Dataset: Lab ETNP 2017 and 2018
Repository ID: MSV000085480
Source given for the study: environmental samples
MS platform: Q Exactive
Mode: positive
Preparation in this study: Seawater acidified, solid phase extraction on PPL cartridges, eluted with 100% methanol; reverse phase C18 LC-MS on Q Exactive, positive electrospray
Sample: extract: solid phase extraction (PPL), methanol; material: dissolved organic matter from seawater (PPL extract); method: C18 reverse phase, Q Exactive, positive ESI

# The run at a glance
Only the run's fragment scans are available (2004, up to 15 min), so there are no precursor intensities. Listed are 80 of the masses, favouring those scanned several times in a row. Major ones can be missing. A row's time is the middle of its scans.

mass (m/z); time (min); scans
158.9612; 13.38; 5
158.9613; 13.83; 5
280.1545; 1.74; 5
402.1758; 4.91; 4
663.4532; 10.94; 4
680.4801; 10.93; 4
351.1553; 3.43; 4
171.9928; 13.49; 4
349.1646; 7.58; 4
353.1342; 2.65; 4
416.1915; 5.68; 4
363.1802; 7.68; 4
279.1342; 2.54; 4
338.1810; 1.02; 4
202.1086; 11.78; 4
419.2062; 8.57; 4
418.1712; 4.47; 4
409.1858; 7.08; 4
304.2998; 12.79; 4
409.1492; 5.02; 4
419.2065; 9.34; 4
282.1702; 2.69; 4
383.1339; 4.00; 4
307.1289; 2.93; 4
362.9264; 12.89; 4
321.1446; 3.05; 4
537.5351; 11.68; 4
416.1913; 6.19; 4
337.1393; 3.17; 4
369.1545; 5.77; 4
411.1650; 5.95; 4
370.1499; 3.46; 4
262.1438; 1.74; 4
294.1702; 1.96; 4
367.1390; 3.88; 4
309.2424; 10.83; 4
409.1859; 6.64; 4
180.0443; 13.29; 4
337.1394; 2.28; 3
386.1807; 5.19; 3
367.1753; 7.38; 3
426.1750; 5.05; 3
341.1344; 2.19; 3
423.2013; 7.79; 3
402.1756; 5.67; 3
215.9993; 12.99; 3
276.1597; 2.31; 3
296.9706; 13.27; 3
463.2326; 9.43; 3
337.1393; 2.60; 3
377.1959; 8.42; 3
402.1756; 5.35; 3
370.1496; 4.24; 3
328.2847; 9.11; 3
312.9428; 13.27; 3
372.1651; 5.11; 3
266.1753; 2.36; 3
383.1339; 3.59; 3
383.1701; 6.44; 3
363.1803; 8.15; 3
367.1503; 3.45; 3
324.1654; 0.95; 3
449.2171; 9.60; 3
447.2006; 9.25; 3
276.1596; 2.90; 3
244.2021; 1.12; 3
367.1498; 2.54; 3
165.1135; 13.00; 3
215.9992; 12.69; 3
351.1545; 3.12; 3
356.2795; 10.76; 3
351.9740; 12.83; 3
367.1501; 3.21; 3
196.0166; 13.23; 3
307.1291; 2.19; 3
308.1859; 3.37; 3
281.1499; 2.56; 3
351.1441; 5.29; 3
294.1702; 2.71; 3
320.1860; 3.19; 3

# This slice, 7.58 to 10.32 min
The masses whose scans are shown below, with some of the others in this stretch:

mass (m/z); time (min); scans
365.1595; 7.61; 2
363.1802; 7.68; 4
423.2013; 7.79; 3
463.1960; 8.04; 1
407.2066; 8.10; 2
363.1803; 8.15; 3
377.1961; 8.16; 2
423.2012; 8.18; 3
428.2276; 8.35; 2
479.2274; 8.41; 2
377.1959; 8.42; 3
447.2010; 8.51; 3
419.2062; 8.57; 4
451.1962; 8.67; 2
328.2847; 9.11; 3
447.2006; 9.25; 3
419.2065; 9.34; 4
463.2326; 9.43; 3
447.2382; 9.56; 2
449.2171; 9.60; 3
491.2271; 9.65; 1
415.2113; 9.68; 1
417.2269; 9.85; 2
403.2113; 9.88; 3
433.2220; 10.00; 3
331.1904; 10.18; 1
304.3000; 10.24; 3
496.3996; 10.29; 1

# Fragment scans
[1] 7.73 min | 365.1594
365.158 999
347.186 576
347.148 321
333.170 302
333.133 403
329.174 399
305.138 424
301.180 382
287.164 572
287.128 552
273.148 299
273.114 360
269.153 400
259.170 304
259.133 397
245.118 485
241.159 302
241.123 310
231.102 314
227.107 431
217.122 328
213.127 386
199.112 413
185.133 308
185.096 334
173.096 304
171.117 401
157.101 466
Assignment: C19H25O7+; most likely C19H24O7 as [M+H]+. No structure assigned. Estimated probability 0.74.
Peaks:
  365.158 = precursor
  347.148 = C19H23O6+ (H2O lost)
  333.133 = C18H21O6+ (CH4O lost)
  305.138 = C17H21O5+ (C2H4O2 lost)
  287.164 = C18H23O3+ (CH2O4 lost)
  287.128 = C17H19O4+ (C2H6O3 lost)
  273.148 = C17H21O3+ (C2H4O4 lost)
  269.153 = C18H21O2+ (CH4O5 lost)
  259.170 = C17H23O2+ (C2H2O5 lost)
  259.133 = C16H19O3+ (C3H6O4 lost)
  245.118 = C15H17O3+ (C4H8O4 lost)
  241.159 = C17H21O+ (C2H4O6 lost)
  241.123 = C16H17O2+ (C3H8O5 lost)
  231.102 = C14H15O3+ (C5H10O4 lost)
  227.107 = C15H15O2+ (C4H10O5 lost)
  217.122 = C14H17O2+ (C5H8O5 lost)
  213.127 = C15H17O+ (C4H8O6 lost)
  199.112 = C14H15O+ (C5H10O6 lost)
  185.133 = C14H17+ (C5H8O7 lost)
  185.096 = C13H13O+ (C6H12O6 lost)
  173.096 = C12H13O+ (C7H12O6 lost)
  171.117 = C13H15+ (C6H10O7 lost)
  157.101 = C12H13+

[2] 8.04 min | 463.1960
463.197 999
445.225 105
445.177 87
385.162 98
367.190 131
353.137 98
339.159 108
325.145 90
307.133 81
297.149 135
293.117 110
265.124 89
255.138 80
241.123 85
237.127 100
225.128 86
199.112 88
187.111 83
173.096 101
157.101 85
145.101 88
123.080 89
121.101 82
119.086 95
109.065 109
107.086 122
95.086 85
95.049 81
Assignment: Ion formula probably C24H31O9+. Estimated probability 0.88.
Peaks:
  463.197 = precursor
  367.190 = C23H27O4+ (CH4O5 lost)
  353.137 = C21H21O5+
  339.159 = C21H23O4+ (C3H8O5 lost)
  325.145 = C20H21O4+ (C4H10O5 lost)
  297.149 = C19H21O3+ (C5H10O6 lost)
  255.138 = C17H19O2+
  241.123 = C16H17O2+
  237.127 = C17H17O+
  225.128 = C16H17O+
  199.112 = C14H15O+
  187.111 = C13H15O+
  173.096 = C12H13O+
  157.101 = C12H13+
  145.101 = C11H13+
  123.080 = C8H11O+
  121.101 = C9H13+
  119.086 = C9H11+
  109.065 = C7H9O+
  107.086 = C8H11+
  95.086 = C7H11+
  95.049 = C6H7O+

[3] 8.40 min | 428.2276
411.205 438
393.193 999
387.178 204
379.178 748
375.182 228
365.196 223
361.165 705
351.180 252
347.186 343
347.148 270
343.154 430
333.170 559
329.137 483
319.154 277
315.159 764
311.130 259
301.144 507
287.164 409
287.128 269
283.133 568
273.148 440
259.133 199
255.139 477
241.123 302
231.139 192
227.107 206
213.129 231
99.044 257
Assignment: C21H34NO8+; most likely C21H30O8 as [M+NH4]+. No structure assigned. Estimated probability 0.97.
Peaks:
  365.196 = C20H29O6+ (CH5NO2 lost)
  361.165 = C20H25O6+
  351.180 = C19H27O6+ (C2H7NO2 lost)
  347.186 = C20H27O5+
  347.148 = C19H23O6+
  343.154 = C20H23O5+
  333.170 = C19H25O5+
  319.154 = C18H23O5+
  315.159 = C19H23O4+
  301.144 = C18H21O4+
  287.164 = C18H23O3+
  283.133 = C18H19O3+
  231.139 = C15H19O2+ (C6H15NO6 lost)
  227.107 = C15H15O2+
  99.044 = C5H7O2+

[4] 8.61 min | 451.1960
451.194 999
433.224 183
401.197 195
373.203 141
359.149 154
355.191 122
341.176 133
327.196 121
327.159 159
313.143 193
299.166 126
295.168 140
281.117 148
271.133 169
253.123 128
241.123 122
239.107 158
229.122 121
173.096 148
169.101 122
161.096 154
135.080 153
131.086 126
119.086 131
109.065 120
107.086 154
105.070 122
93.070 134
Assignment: Ion formula probably C23H31O9+. Estimated probability 0.59.
Peaks:
  451.194 = precursor
  359.149 = C20H23O6+ (C3H8O3 lost)
  355.191 = C22H27O4+ (CH4O5 lost)
  341.176 = C21H25O4+ (C2H6O5 lost)
  327.196 = C21H27O3+ (C2H4O6 lost)
  327.159 = C20H23O4+ (C3H8O5 lost)
  313.143 = C19H21O4+ (C4H10O5 lost)
  295.168 = C20H23O2+ (C3H8O7 lost)
  271.133 = C17H19O3+ (C6H12O6 lost)
  253.123 = C17H17O2+ (C6H14O7 lost)
  241.123 = C16H17O2+
  239.107 = C16H15O2+
  229.122 = C15H17O2+
  173.096 = C12H13O+
  169.101 = C13H13+
  161.096 = C11H13O+
  135.080 = C9H11O+
  131.086 = C10H11+
  119.086 = C9H11+
  109.065 = C7H9O+
  107.086 = C8H11+
  105.070 = C8H9+
  93.070 = C7H9+

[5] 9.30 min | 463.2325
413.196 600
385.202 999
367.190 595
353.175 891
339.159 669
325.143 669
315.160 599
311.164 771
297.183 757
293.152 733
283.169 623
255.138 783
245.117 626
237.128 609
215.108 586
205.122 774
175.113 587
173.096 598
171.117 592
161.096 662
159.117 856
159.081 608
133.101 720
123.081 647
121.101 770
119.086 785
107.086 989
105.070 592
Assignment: Ion formula probably C25H35O8+. Estimated probability 0.83.
Peaks:
  413.196 = C24H29O6+
  385.202 = C23H29O5+ (C2H6O3 lost)
  367.190 = C23H27O4+
  353.175 = C22H25O4+
  315.160 = C19H23O4+ (C6H12O4 lost)
  311.164 = C20H23O3+ (C5H12O5 lost)
  283.169 = C19H23O2+ (C6H12O6 lost)
  255.138 = C17H19O2+
  245.117 = C15H17O3+
  237.128 = C17H17O+
  215.108 = C14H15O2+
  205.122 = C13H17O2+
  173.096 = C12H13O+
  171.117 = C13H15+
  161.096 = C11H13O+
  159.117 = C12H15+
  159.081 = C11H11O+
  133.101 = C10H13+
  123.081 = C8H11O+
  121.101 = C9H13+
  119.086 = C9H11+
  107.086 = C8H11+
  105.070 = C8H9+

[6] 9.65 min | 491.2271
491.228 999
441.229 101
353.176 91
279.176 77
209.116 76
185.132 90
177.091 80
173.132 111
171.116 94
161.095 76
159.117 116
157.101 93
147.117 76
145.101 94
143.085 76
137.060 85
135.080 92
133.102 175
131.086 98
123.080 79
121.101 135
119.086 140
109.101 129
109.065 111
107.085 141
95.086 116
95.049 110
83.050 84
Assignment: Ion formula probably C26H35O9+. Estimated probability 0.80.
Peaks:
  491.228 = precursor
  353.176 = C22H25O4+ (C4H10O5 lost)
  185.132 = C14H17+
  177.091 = C11H13O2+
  173.132 = C13H17+
  171.116 = C13H15+
  159.117 = C12H15+
  157.101 = C12H13+
  147.117 = C11H15+
  145.101 = C11H13+
  143.085 = C11H11+
  137.060 = C8H9O2+
  135.080 = C9H11O+
  133.102 = C10H13+
  131.086 = C10H11+
  123.080 = C8H11O+
  121.101 = C9H13+
  119.086 = C9H11+
  109.101 = C8H13+
  109.065 = C7H9O+
  107.085 = C8H11+
  95.086 = C7H11+
  95.049 = C6H7O+
  83.050 = C5H7O+
Structure candidates for C26H34O9 [M+H]+, most likely first:
  4-Ketoretinoic acid glucuronide, CC(C=CC1=C(C)C(=O)CCC1(C)C)=CC=CC(C)=CC(=O)OC1OC(C(=O)O)C(O)C(O)C1O: 0.18
  4-Oxo-9-cis-retinoyl-beta-glucuronide, CC(C=CC1=C(C)CCC(=O)C1(C)C)=CC=CC(C)=CC(=O)OC1OC(C(=O)O)C(O)C(O)C1O: 0.14
  not listed: 0.68

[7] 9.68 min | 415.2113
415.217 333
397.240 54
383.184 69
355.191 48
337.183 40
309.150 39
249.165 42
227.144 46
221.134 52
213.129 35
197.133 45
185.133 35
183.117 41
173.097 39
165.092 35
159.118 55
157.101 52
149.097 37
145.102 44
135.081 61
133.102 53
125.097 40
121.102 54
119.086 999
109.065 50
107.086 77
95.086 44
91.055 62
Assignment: Likely Eplerenone, COC(=O)C1CC2=CC(=O)CCC2(C)C23OC2CC2(C)C(CCC24CCC(=O)O4)C13 (C24H30O6, [M+H]+). Estimated probability 0.72.
Peaks:
  415.217 = precursor
  355.191 = C22H27O4+ (C2H4O2 lost)
  249.165 = C19H21+ (C5H10O6 lost)
  197.133 = C15H17+
  183.117 = C14H15+
  159.118 = C12H15+
  157.101 = C12H13+
  145.102 = C11H13+
  135.081 = C9H11O+
  133.102 = C10H13+
  121.102 = C9H13+
  119.086 = C9H11+
  109.065 = C7H9O+
  107.086 = C8H11+
  95.086 = C7H11+
  91.055 = C7H7+
Structure candidates for C24H30O6 [M+H]+, most likely first:
  Eplerenone, COC(=O)C1CC2=CC(=O)CCC2(C)C23OC2CC2(C)C(CCC24CCC(=O)O4)C13: 0.72
  not listed: 0.28

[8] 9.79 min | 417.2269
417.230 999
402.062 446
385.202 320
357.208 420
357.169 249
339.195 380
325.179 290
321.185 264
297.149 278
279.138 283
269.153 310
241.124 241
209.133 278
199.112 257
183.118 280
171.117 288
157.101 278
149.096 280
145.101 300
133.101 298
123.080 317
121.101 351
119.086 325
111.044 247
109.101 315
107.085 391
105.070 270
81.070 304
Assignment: Ion formula C24H33O6+; adduct and structure open. Estimated probability 0.95.
Peaks:
  417.230 = precursor
  385.202 = C23H29O5+ (CH4O lost)
  357.169 = C21H25O5+ (C3H8O lost)
  339.195 = C22H27O3+ (C2H6O3 lost)
  325.179 = C21H25O3+ (C3H8O3 lost)
  321.185 = C22H25O2+
  297.149 = C19H21O3+ (C5H12O3 lost)
  269.153 = C18H21O2+ (C6H12O4 lost)
  209.133 = C16H17+
  199.112 = C14H15O+
  183.118 = C14H15+
  171.117 = C13H15+
  157.101 = C12H13+
  149.096 = C10H13O+
  145.101 = C11H13+
  133.101 = C10H13+
  123.080 = C8H11O+
  121.101 = C9H13+
  119.086 = C9H11+
  111.044 = C6H7O2+
  109.101 = C8H13+
  107.085 = C8H11+
  105.070 = C8H9+
  81.070 = C6H9+
Structure candidates for C24H32O6 [M+H]+, most likely first:
  Asperterpene F, C=C1CC2C3(C)CCC(=O)C(C)(C)C3C(=O)C(O)C2(C)C2C(=O)OC(C)C(=O)C12C: 0.08
  COC(=O)C1CC2=CC(=O)CCC2(C)C2C(O)CC3(C)C(CCC34CCC(=O)O4)C12: 0.06
  not listed: 0.86

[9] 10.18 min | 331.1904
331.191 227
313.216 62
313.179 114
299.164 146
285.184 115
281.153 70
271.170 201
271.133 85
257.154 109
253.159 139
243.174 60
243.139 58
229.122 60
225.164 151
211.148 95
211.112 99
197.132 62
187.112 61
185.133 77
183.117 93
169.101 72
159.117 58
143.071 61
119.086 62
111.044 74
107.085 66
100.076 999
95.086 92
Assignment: Ion formula C20H27O4+; adduct and structure open.

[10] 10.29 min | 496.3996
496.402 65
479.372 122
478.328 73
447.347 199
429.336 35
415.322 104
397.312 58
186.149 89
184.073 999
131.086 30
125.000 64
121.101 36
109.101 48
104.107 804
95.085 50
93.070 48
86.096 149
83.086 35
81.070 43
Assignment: Losses from the precursor: NH3 to 479.372. Small ions: 104.107 C5H14NO+, 86.096 C5H12N+. No formula scored well. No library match.

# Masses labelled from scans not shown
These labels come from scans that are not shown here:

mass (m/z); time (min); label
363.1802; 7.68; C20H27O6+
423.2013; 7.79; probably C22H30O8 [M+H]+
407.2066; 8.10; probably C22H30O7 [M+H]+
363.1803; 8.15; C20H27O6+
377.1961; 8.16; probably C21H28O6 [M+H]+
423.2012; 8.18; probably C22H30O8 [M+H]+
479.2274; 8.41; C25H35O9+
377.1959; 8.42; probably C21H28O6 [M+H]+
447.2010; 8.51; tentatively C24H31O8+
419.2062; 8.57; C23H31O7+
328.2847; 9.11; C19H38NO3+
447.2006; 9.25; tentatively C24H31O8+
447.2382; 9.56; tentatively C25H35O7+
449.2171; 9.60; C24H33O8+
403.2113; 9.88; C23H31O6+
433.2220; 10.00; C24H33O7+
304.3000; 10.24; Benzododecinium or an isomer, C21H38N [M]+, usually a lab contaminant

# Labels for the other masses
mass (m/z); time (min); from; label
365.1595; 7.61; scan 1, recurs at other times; probably C19H24O7 [M+H]+ (perhaps background, or a peak's tail)
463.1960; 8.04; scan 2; tentatively C24H31O9+
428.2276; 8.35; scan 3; probably C21H30O8 [M+NH4]+
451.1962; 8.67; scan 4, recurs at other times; tentatively C23H31O9+ (perhaps background, or a peak's tail)
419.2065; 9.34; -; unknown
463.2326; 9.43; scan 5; tentatively C25H35O8+
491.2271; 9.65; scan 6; tentatively C26H35O9+
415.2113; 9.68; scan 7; likely Eplerenone, C24H30O6 [M+H]+
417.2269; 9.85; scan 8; C24H33O6+
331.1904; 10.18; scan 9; probably C20H27O4+
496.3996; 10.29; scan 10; unknown